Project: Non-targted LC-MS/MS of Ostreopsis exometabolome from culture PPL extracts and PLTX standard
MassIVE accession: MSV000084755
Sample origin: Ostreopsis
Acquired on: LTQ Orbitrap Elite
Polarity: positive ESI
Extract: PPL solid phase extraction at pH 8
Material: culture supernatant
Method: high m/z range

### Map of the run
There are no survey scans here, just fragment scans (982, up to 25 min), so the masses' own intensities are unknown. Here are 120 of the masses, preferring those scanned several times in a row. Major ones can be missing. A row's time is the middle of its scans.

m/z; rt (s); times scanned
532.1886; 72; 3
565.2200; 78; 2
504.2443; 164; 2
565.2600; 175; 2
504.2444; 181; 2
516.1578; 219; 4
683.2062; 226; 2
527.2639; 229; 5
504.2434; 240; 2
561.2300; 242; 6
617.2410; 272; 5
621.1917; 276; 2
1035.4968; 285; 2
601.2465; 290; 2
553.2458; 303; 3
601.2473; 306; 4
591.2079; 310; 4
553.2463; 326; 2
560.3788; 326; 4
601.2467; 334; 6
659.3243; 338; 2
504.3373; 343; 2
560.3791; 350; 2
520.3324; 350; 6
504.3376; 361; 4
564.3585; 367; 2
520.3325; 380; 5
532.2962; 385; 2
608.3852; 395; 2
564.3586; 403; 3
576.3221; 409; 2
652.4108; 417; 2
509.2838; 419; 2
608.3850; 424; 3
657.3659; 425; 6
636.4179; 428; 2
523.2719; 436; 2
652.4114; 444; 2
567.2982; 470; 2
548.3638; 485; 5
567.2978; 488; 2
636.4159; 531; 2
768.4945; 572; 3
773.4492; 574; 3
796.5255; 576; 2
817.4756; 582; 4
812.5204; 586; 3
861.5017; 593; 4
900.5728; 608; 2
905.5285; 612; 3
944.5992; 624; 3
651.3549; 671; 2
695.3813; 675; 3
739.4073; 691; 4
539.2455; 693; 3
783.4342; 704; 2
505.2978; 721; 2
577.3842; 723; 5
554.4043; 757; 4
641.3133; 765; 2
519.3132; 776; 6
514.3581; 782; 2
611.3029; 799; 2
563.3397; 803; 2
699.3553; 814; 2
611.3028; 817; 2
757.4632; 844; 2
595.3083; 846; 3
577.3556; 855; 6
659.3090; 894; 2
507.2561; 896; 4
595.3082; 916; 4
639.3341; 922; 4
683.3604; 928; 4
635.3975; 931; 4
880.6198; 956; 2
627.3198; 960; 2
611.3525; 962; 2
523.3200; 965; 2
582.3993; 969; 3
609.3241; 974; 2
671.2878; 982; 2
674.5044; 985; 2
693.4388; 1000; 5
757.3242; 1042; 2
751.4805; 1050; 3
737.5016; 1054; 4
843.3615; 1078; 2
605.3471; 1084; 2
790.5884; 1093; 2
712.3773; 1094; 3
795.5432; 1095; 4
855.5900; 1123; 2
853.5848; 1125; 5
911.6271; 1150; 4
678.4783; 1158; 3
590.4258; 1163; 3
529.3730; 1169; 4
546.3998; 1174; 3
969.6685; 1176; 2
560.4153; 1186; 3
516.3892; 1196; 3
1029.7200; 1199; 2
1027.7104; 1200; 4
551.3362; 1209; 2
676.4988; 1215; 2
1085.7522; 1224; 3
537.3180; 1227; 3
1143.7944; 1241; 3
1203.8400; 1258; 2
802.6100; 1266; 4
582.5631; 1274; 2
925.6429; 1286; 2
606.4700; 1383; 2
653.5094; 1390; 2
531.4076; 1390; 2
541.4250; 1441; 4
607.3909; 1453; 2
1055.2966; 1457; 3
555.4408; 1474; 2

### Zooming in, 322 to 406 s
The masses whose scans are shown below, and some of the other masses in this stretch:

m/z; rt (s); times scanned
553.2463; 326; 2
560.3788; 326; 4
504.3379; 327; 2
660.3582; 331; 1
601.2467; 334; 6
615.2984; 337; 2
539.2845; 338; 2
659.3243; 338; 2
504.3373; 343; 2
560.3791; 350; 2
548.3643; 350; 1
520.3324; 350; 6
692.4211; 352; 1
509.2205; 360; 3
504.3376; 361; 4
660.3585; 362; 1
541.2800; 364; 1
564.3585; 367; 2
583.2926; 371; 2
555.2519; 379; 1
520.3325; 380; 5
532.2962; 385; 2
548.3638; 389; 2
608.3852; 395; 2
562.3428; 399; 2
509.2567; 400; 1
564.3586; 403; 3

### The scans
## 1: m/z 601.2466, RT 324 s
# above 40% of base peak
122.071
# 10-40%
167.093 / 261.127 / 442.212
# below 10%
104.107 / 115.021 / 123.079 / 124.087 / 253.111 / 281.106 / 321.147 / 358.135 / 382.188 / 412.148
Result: Ion formula probably C25H41N6O7S2+. (p = 0.51).
Peaks: 442.212 C19H32N5O5S+; 167.093 C7H11N4O+; 124.087 C6H10N3+; 122.071 C6H8N3+; 115.021 C5H7OS+; 104.107 C5H14NO+

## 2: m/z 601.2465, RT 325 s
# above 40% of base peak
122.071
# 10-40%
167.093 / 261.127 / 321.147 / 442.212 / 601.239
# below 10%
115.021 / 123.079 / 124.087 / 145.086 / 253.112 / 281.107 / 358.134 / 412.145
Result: Ion formula probably C25H41N6O7S2+. (p = 0.51).
Peaks: 442.212 C19H32N5O5S+; 253.112 C11H17N4OS+; 167.093 C7H11N4O+; 145.086 C7H13O3+; 124.087 C6H10N3+; 122.071 C6H8N3+; 115.021 C5H7OS+

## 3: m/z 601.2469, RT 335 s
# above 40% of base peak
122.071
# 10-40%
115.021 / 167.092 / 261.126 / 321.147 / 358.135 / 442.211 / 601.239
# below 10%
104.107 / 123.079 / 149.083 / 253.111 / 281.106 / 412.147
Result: Ion formula probably C25H41N6O7S2+. (p = 0.51).
Peaks: 601.239 C25H41N6O7S2+ (precursor); 167.092 C7H11N4O+; 122.071 C6H8N3+; 115.021 C5H7OS+; 104.107 C5H14NO+

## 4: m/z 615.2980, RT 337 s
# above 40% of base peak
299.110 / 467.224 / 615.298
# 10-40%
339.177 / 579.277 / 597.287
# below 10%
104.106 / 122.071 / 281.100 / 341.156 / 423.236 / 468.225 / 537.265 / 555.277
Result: Precursor loses H2O to 597.287, 2 H2O to 579.277. Small ions: 122.071 C6H8N3+, 104.106 C5H14NO+. Candidate ion formulas, none certain: C26H43N6O11+ 0.09.

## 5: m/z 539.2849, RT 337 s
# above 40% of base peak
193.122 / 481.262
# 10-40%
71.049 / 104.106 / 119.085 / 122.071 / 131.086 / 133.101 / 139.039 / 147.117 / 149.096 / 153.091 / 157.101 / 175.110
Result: Small ions: 157.101 C12H13+, 147.117 C11H15+, 139.039 C7H7O3+, 133.101 C10H13+, 131.086 C10H11+, 122.071 C6H8N3+, 119.085 C9H11+, 104.106 C5H14NO+.

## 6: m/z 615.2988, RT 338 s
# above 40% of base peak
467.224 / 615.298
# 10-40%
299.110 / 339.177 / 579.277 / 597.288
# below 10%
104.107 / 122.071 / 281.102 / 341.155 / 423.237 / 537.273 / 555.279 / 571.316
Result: Precursor loses H2O to 597.288, 2 H2O to 579.277. Small ions: 104.107 C5H14NO+.

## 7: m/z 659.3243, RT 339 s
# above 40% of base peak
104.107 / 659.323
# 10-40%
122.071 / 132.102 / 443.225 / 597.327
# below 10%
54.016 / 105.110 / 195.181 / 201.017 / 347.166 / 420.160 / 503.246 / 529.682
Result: Small ions: 132.102 C6H14NO2+, 122.071 C6H8N3+, 104.107 C5H14NO+. Possible markers: 104.107 (choline).

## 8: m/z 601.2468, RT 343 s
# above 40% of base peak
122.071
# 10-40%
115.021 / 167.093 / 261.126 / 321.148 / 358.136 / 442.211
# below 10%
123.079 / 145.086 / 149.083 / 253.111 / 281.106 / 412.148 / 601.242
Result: Ion formula probably C25H41N6O7S2+. (p = 0.51).
Peaks: 601.242 C25H41N6O7S2+ (precursor); 442.211 C19H32N5O5S+; 412.148 C17H26N5O3S2+; 253.111 C11H17N4OS+; 167.093 C7H11N4O+; 145.086 C7H13O3+; 123.079 C8H11O+; 122.071 C6H8N3+; 115.021 C5H7OS+

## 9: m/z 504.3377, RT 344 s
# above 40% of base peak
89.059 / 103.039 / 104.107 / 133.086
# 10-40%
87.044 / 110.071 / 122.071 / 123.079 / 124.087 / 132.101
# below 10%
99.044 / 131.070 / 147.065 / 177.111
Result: Ion formula probably C22H50NO11+. (p = 0.86). Class: Organooxygen compounds.
Peaks: 177.111 C8H17O4+; 147.065 C6H11O4+; 133.086 C6H13O3+; 131.070 C6H11O3+; 103.039 C4H7O3+; 99.044 C5H7O2+; 89.059 C4H9O2+; 87.044 C4H7O2+

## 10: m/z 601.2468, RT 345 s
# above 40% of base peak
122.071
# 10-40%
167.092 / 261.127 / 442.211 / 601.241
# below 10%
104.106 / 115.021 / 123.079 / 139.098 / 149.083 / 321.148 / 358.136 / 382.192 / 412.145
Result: Ion formula probably C25H41N6O7S2+. (p = 0.51).
Peaks: 601.241 C25H41N6O7S2+ (precursor); 442.211 C19H32N5O5S+; 167.092 C7H11N4O+; 149.083 C7H9N4+; 139.098 C6H11N4+; 123.079 C8H11O+; 122.071 C6H8N3+; 115.021 C5H7OS+; 104.106 C5H14NO+

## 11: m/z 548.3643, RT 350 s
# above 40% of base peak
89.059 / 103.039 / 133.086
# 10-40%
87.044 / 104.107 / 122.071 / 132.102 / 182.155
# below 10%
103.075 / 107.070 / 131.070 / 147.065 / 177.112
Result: The ion is C24H54NO12+. (p = 0.95). Class: Organooxygen compounds.
Peaks: 177.112 C8H17O4+; 147.065 C6H11O4+; 133.086 C6H13O3+; 131.070 C6H11O3+; 107.070 C4H11O3+; 103.075 C5H11O2+; 103.039 C4H7O3+; 89.059 C4H9O2+; 87.044 C4H7O2+

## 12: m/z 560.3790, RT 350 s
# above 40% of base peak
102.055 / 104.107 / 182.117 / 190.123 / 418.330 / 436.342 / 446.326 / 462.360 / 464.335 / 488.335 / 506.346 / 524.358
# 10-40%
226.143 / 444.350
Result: C29H54NO9+; most likely C29H53NO9 as [M+H]+. No structure assigned. (p = 0.90).
Peaks: 524.358 C29H50NO7+ (2 H2O lost); 506.346 C29H48NO6+ (3 H2O lost); 488.335 C29H46NO5+; 464.335 C27H46NO5+; 446.326 C27H44NO4+; 436.342 C26H46NO4+; 418.330 C26H44NO3+; 226.143 C12H20NO3+; 190.123 C12H16NO+; 182.117 C10H16NO2+; 104.107 C5H14NO+; 102.055 C4H8NO2+

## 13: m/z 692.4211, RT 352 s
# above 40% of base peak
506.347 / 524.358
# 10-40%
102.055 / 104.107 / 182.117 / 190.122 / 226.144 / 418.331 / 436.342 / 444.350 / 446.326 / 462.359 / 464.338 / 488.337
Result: Small ions: 104.107 C5H14NO+, 102.055 C4H8NO2+. Possible markers: 104.107 (choline). Candidate ion formulas, none certain: C38H64NO6P2+ 0.16.

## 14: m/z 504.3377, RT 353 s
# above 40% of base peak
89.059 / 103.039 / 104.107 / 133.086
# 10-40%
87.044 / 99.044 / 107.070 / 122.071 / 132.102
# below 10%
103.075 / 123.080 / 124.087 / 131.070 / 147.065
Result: Ion formula probably C22H50NO11+. (p = 0.86). Class: Organooxygen compounds.
Peaks: 147.065 C6H11O4+; 133.086 C6H13O3+; 131.070 C6H11O3+; 123.080 C8H11O+; 107.070 C4H11O3+; 103.075 C5H11O2+; 103.039 C4H7O3+; 99.044 C5H7O2+; 89.059 C4H9O2+; 87.044 C4H7O2+

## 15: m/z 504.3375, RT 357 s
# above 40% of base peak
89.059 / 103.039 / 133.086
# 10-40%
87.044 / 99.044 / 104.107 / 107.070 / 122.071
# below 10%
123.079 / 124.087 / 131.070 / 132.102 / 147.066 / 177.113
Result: Ion formula probably C22H50NO11+. (p = 0.86). Class: Organooxygen compounds.
Peaks: 177.113 C8H17O4+; 147.066 C6H11O4+; 133.086 C6H13O3+; 131.070 C6H11O3+; 123.079 C8H11O+; 107.070 C4H11O3+; 103.039 C4H7O3+; 99.044 C5H7O2+; 89.059 C4H9O2+; 87.044 C4H7O2+

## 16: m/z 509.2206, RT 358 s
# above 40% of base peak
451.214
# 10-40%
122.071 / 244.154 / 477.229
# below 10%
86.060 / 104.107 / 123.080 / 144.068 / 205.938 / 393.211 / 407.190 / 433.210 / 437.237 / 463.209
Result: Small ions: 122.071 C6H8N3+, 104.107 C5H14NO+.

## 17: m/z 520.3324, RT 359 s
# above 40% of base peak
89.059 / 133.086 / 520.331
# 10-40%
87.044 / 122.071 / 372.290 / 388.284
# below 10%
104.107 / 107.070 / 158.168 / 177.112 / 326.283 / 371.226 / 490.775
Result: [M+NH4]+ of C22H46O12, probably undecaethylene glycol, OCCOCCOCCOCCOCCOCCOCCOCCOCCOCCOCCO. (p = 0.82). Class: Organooxygen compounds.
Structure candidates for C22H46O12 [M+NH4]+, most likely first: undecaethylene glycol, OCCOCCOCCOCCOCCOCCOCCOCCOCCOCCOCCO, p=0.82; not listed, p=0.18
Peaks: 520.331 C22H50NO12+ (precursor); 371.226 C16H35O9+ (*OCCOCCOCCOCCOCCOCCOCCOCCO); 177.112 C8H17O4+ (*CCOCCOCCOCCO); 133.086 C6H13O3+ (*CCOCCOCCO); 107.070 C4H11O3+ (*OCCOCCO); 89.059 C4H9O2+ (*CCOCCO); 87.044 C4H7O2+

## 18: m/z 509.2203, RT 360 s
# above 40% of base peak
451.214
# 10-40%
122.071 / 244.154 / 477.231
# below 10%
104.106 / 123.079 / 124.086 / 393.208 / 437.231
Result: Small ions: 122.071 C6H8N3+, 104.106 C5H14NO+.

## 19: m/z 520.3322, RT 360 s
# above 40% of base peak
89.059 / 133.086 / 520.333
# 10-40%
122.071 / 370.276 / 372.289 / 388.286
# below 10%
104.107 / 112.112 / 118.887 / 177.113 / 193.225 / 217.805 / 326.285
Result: [M+NH4]+ of C22H46O12, probably undecaethylene glycol, OCCOCCOCCOCCOCCOCCOCCOCCOCCOCCOCCO. (p = 0.83). Class: Organooxygen compounds.
Structure candidates for C22H46O12 [M+NH4]+, most likely first: undecaethylene glycol, OCCOCCOCCOCCOCCOCCOCCOCCOCCOCCOCCO, p=0.83; not listed, p=0.17
Peaks: 520.333 C22H50NO12+ (precursor); 177.113 C8H17O4+ (*CCOCCOCCOCCO); 133.086 C6H13O3+ (*CCOCCOCCO); 122.071 C8H10O+•; 89.059 C4H9O2+ (*CCOCCO)

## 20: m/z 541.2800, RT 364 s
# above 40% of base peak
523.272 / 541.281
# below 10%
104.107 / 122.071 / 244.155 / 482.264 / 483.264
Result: Small ions: 122.071 C6H8N3+, 104.107 C5H14NO+. Candidate ion formulas, none certain: C32H37N4O4+ 0.18.

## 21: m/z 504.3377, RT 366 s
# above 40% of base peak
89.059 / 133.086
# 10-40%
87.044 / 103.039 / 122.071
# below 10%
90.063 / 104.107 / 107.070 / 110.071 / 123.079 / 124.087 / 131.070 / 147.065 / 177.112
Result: C22H50NO11+; most likely C22H46O11 as [M+NH4]+. No structure assigned. (p = 0.85). Class: Organooxygen compounds.
Structure candidates for C22H46O11 [M+NH4]+, most likely first: CCOCCOCCOCCOCCOCCOCCOCCOCCOCCOCCO, p=0.10; OCCOCCOCCOCCOCCCCOCCOCCOCCOCCOCCO, p=0.07; not listed, p=0.83
Peaks: 177.112 C8H17O4+; 133.086 C6H13O3+; 123.079 C8H11O+; 107.070 C4H11O3+; 103.039 C4H7O3+; 89.059 C4H9O2+; 87.044 C4H7O2+

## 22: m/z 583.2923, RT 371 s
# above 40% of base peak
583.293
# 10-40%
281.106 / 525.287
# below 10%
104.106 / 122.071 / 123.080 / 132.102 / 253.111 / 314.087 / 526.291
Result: Small ions: 132.102 C6H14NO2+, 104.106 C5H14NO+.

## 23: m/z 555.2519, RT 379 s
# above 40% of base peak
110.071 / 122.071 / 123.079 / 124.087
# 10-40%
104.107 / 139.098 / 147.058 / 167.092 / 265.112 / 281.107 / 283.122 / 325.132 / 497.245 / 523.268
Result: Small ions: 110.071 C5H8N3+, 104.107 C5H14NO+. Possible markers: 110.071 (histidine immonium), 104.107 (choline).

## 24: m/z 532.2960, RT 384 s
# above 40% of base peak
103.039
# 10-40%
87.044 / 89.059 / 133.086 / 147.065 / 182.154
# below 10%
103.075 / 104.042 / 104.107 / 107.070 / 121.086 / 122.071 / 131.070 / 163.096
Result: The ion is C22H46NO13+. (p = 0.98). Class: Carboxylic acids and derivatives.
Peaks: 182.154 C11H20NO+; 147.065 C6H11O4+; 133.086 C6H13O3+; 131.070 C6H11O3+; 103.075 C5H11O2+; 103.039 C4H7O3+; 89.059 C4H9O2+; 87.044 C4H7O2+

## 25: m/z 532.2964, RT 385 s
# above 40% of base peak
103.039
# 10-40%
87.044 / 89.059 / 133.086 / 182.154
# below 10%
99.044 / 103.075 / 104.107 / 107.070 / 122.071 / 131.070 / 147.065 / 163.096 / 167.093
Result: The ion is C22H46NO13+. (p = 0.98). Class: Carboxylic acids and derivatives.
Peaks: 182.154 C11H20NO+; 147.065 C6H11O4+; 133.086 C6H13O3+; 131.070 C6H11O3+; 103.075 C5H11O2+; 103.039 C4H7O3+; 89.059 C4H9O2+; 87.044 C4H7O2+

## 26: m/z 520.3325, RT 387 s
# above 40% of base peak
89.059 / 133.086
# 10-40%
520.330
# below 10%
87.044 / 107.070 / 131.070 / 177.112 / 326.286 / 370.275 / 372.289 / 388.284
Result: C22H46O12, seen as [M+NH4]+. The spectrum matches undecaethylene glycol, OCCOCCOCCOCCOCCOCCOCCOCCOCCOCCOCCO (MSI level 2). (Organooxygen compounds).
Peaks: 520.330 C22H50NO12+ (precursor); 177.112 C8H17O4+ (*CCOCCOCCOCCO); 133.086 C6H13O3+ (*CCOCCOCCO); 131.070 C6H11O3+; 89.059 C4H9O2+ (*CCOCCO); 87.044 C4H7O2+

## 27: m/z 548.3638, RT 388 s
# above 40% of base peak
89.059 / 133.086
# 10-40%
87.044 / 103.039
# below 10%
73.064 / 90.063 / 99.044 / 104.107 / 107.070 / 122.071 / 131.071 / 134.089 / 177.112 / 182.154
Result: C24H54NO12+; most likely C24H50O12 as [M+NH4]+. No structure assigned. (p = 0.92). Class: Organooxygen compounds.
Structure candidates for C24H50O12 [M+NH4]+, most likely first: CCOCCOCCOCCOCCOCCOCCOCCOCCOCCOCCOCCO (in silico), p=0.13; not listed, p=0.87
Peaks: 182.154 C11H20NO+; 177.112 C8H17O4+; 133.086 C6H13O3+; 107.070 C4H11O3+; 103.039 C4H7O3+; 89.059 C4H9O2+; 87.044 C4H7O2+

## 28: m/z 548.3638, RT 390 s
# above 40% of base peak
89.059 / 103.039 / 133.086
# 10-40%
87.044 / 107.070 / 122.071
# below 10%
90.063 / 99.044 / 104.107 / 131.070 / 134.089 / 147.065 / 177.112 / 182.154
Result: C24H54NO12+; most likely C24H50O12 as [M+NH4]+. No structure assigned. (p = 0.93). Class: Organooxygen compounds.
Peaks: 182.154 C11H20NO+; 177.112 C8H17O4+; 133.086 C6H13O3+; 131.070 C6H11O3+; 107.070 C4H11O3+; 103.039 C4H7O3+; 99.044 C5H7O2+; 89.059 C4H9O2+; 87.044 C4H7O2+

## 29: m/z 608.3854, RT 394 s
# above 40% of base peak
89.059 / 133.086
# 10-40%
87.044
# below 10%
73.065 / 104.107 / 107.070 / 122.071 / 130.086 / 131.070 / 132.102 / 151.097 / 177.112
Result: HO-PEG13-OH, OCCOCCOCCOCCOCCOCCOCCOCCOCCOCCOCCOCCOCCO or a close isomer (C26H54O14, [M+NH4]+). (p = 0.96). Class: Organooxygen compounds.
Structure candidates for C26H54O14 [M+NH4]+, most likely first: HO-PEG13-OH, OCCOCCOCCOCCOCCOCCOCCOCCOCCOCCOCCOCCOCCO, p=0.48; not listed, p=0.52
Peaks: 177.112 C8H17O4+; 133.086 C6H13O3+; 131.070 C6H11O3+; 107.070 C4H11O3+; 89.059 C4H9O2+; 87.044 C4H7O2+

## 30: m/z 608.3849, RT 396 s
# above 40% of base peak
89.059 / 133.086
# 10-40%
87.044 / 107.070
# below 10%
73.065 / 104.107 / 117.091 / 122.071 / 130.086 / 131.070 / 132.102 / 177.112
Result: The ion is C26H58NO14+. (p = 0.99). Class: Organooxygen compounds.
Peaks: 177.112 C8H17O4+; 133.086 C6H13O3+; 107.070 C4H11O3+; 89.059 C4H9O2+; 87.044 C4H7O2+

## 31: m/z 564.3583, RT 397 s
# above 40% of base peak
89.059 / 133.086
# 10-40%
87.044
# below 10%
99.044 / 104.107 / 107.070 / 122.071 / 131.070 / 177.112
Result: Tentatively dodecaethylene glycol, OCCOCCOCCOCCOCCOCCOCCOCCOCCOCCOCCOCCO (C24H50O13, [M+NH4]+). (p = 0.58). Class: Organooxygen compounds.
Structure candidates for C24H50O13 [M+NH4]+, most likely first: dodecaethylene glycol, OCCOCCOCCOCCOCCOCCOCCOCCOCCOCCOCCOCCO, p=0.58; not listed, p=0.42
Peaks: 177.112 C8H17O4+; 133.086 C6H13O3+; 107.070 C4H11O3+; 89.059 C4H9O2+; 87.044 C4H7O2+

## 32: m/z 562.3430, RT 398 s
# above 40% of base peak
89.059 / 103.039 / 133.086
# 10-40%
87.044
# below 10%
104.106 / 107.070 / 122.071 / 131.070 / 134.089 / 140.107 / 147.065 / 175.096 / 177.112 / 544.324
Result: C24H52NO13+; most likely C24H48O13 as [M+NH4]+. No structure assigned. (p = 0.98). Class: Carboxylic acids and derivatives.
Structure candidates for C24H48O13 [M+NH4]+, most likely first: CCOC(=O)COCCOCCOCCOCCOCCOCCOCCOCCOCCOCCO (in silico), p=0.19; COC(=O)CCOCCOCCOCCOCCOCCOCCOCCOCCOCCOCCO, p=0.03; not listed, p=0.78
Peaks: 177.112 C8H17O4+; 175.096 C8H15O4+; 147.065 C6H11O4+; 133.086 C6H13O3+; 131.070 C6H11O3+; 107.070 C4H11O3+; 103.039 C4H7O3+; 89.059 C4H9O2+; 87.044 C4H7O2+

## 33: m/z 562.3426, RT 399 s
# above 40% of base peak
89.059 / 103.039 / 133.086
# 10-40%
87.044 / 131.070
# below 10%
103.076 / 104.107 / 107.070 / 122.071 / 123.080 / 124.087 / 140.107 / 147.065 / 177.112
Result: C24H52NO13+; most likely C24H48O13 as [M+NH4]+. No structure assigned. (p = 0.97). Class: Carboxylic acids and derivatives.
Structure candidates for C24H48O13 [M+NH4]+, most likely first: CCOC(=O)COCCOCCOCCOCCOCCOCCOCCOCCOCCOCCO (in silico), p=0.19; COC(=O)CCOCCOCCOCCOCCOCCOCCOCCOCCOCCOCCO, p=0.03; not listed, p=0.78
Peaks: 177.112 C8H17O4+; 147.065 C6H11O4+; 133.086 C6H13O3+; 131.070 C6H11O3+; 107.070 C4H11O3+; 103.039 C4H7O3+; 89.059 C4H9O2+; 87.044 C4H7O2+

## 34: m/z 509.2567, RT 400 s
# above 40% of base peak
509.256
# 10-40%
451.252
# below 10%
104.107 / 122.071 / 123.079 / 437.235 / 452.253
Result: Small ions: 122.071 C6H8N3+, 104.107 C5H14NO+.

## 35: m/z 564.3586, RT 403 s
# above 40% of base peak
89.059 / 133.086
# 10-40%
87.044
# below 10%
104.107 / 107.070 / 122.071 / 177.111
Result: Tentatively dodecaethylene glycol, OCCOCCOCCOCCOCCOCCOCCOCCOCCOCCOCCOCCO (C24H50O13, [M+NH4]+). (p = 0.58). Class: Organooxygen compounds.
Structure candidates for C24H50O13 [M+NH4]+, most likely first: dodecaethylene glycol, OCCOCCOCCOCCOCCOCCOCCOCCOCCOCCOCCOCCO, p=0.58; not listed, p=0.42
Peaks: 177.111 C8H17O4+; 133.086 C6H13O3+; 107.070 C4H11O3+; 89.059 C4H9O2+; 87.044 C4H7O2+

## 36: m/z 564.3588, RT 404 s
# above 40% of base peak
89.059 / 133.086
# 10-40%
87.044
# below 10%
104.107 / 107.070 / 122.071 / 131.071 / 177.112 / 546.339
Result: Tentatively dodecaethylene glycol, OCCOCCOCCOCCOCCOCCOCCOCCOCCOCCOCCOCCO (C24H50O13, [M+NH4]+). (p = 0.57). Class: Organooxygen compounds.
Structure candidates for C24H50O13 [M+NH4]+, most likely first: dodecaethylene glycol, OCCOCCOCCOCCOCCOCCOCCOCCOCCOCCOCCOCCO, p=0.57; not listed, p=0.43
Peaks: 177.112 C8H17O4+; 133.086 C6H13O3+; 131.071 C6H11O3+; 107.070 C4H11O3+; 89.059 C4H9O2+; 87.044 C4H7O2+

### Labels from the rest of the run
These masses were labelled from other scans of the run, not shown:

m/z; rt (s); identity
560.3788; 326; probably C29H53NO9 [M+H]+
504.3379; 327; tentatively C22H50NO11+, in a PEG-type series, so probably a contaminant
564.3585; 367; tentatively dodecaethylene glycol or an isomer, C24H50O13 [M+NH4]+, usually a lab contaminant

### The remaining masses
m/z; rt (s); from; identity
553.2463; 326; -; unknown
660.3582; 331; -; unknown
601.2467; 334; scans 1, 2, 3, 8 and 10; tentatively C25H41N6O7S2+
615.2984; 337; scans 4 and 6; unknown
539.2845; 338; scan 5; unknown
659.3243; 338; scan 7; unknown
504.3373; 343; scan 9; tentatively C22H50NO11+, in a PEG-type series, so probably a contaminant
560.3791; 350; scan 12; probably C29H53NO9 [M+H]+
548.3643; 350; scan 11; C24H54NO12+, in a PEG-type series, so probably a contaminant
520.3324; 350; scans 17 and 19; likely undecaethylene glycol, C22H46O12 [M+NH4]+, usually a lab contaminant
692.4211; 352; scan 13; unknown
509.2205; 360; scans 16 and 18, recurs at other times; unknown (perhaps background, or a peak's tail)
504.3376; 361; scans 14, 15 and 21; probably C22H46O11 [M+NH4]+, in a PEG-type series, so probably a contaminant
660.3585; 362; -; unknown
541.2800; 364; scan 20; unknown
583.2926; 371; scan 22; unknown
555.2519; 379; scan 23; unknown
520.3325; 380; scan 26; putatively undecaethylene glycol, C22H46O12 [M+NH4]+, usually a lab contaminant
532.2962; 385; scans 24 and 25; C22H46NO13+
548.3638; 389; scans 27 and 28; probably C24H50O12 [M+NH4]+, in a PEG-type series, so probably a contaminant
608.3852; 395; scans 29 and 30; HO-PEG13-OH or an isomer, C26H54O14 [M+NH4]+, usually a lab contaminant
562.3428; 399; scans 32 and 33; probably C24H48O13 [M+NH4]+
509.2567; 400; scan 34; unknown
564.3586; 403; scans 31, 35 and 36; tentatively dodecaethylene glycol, C24H50O13 [M+NH4]+, usually a lab contaminant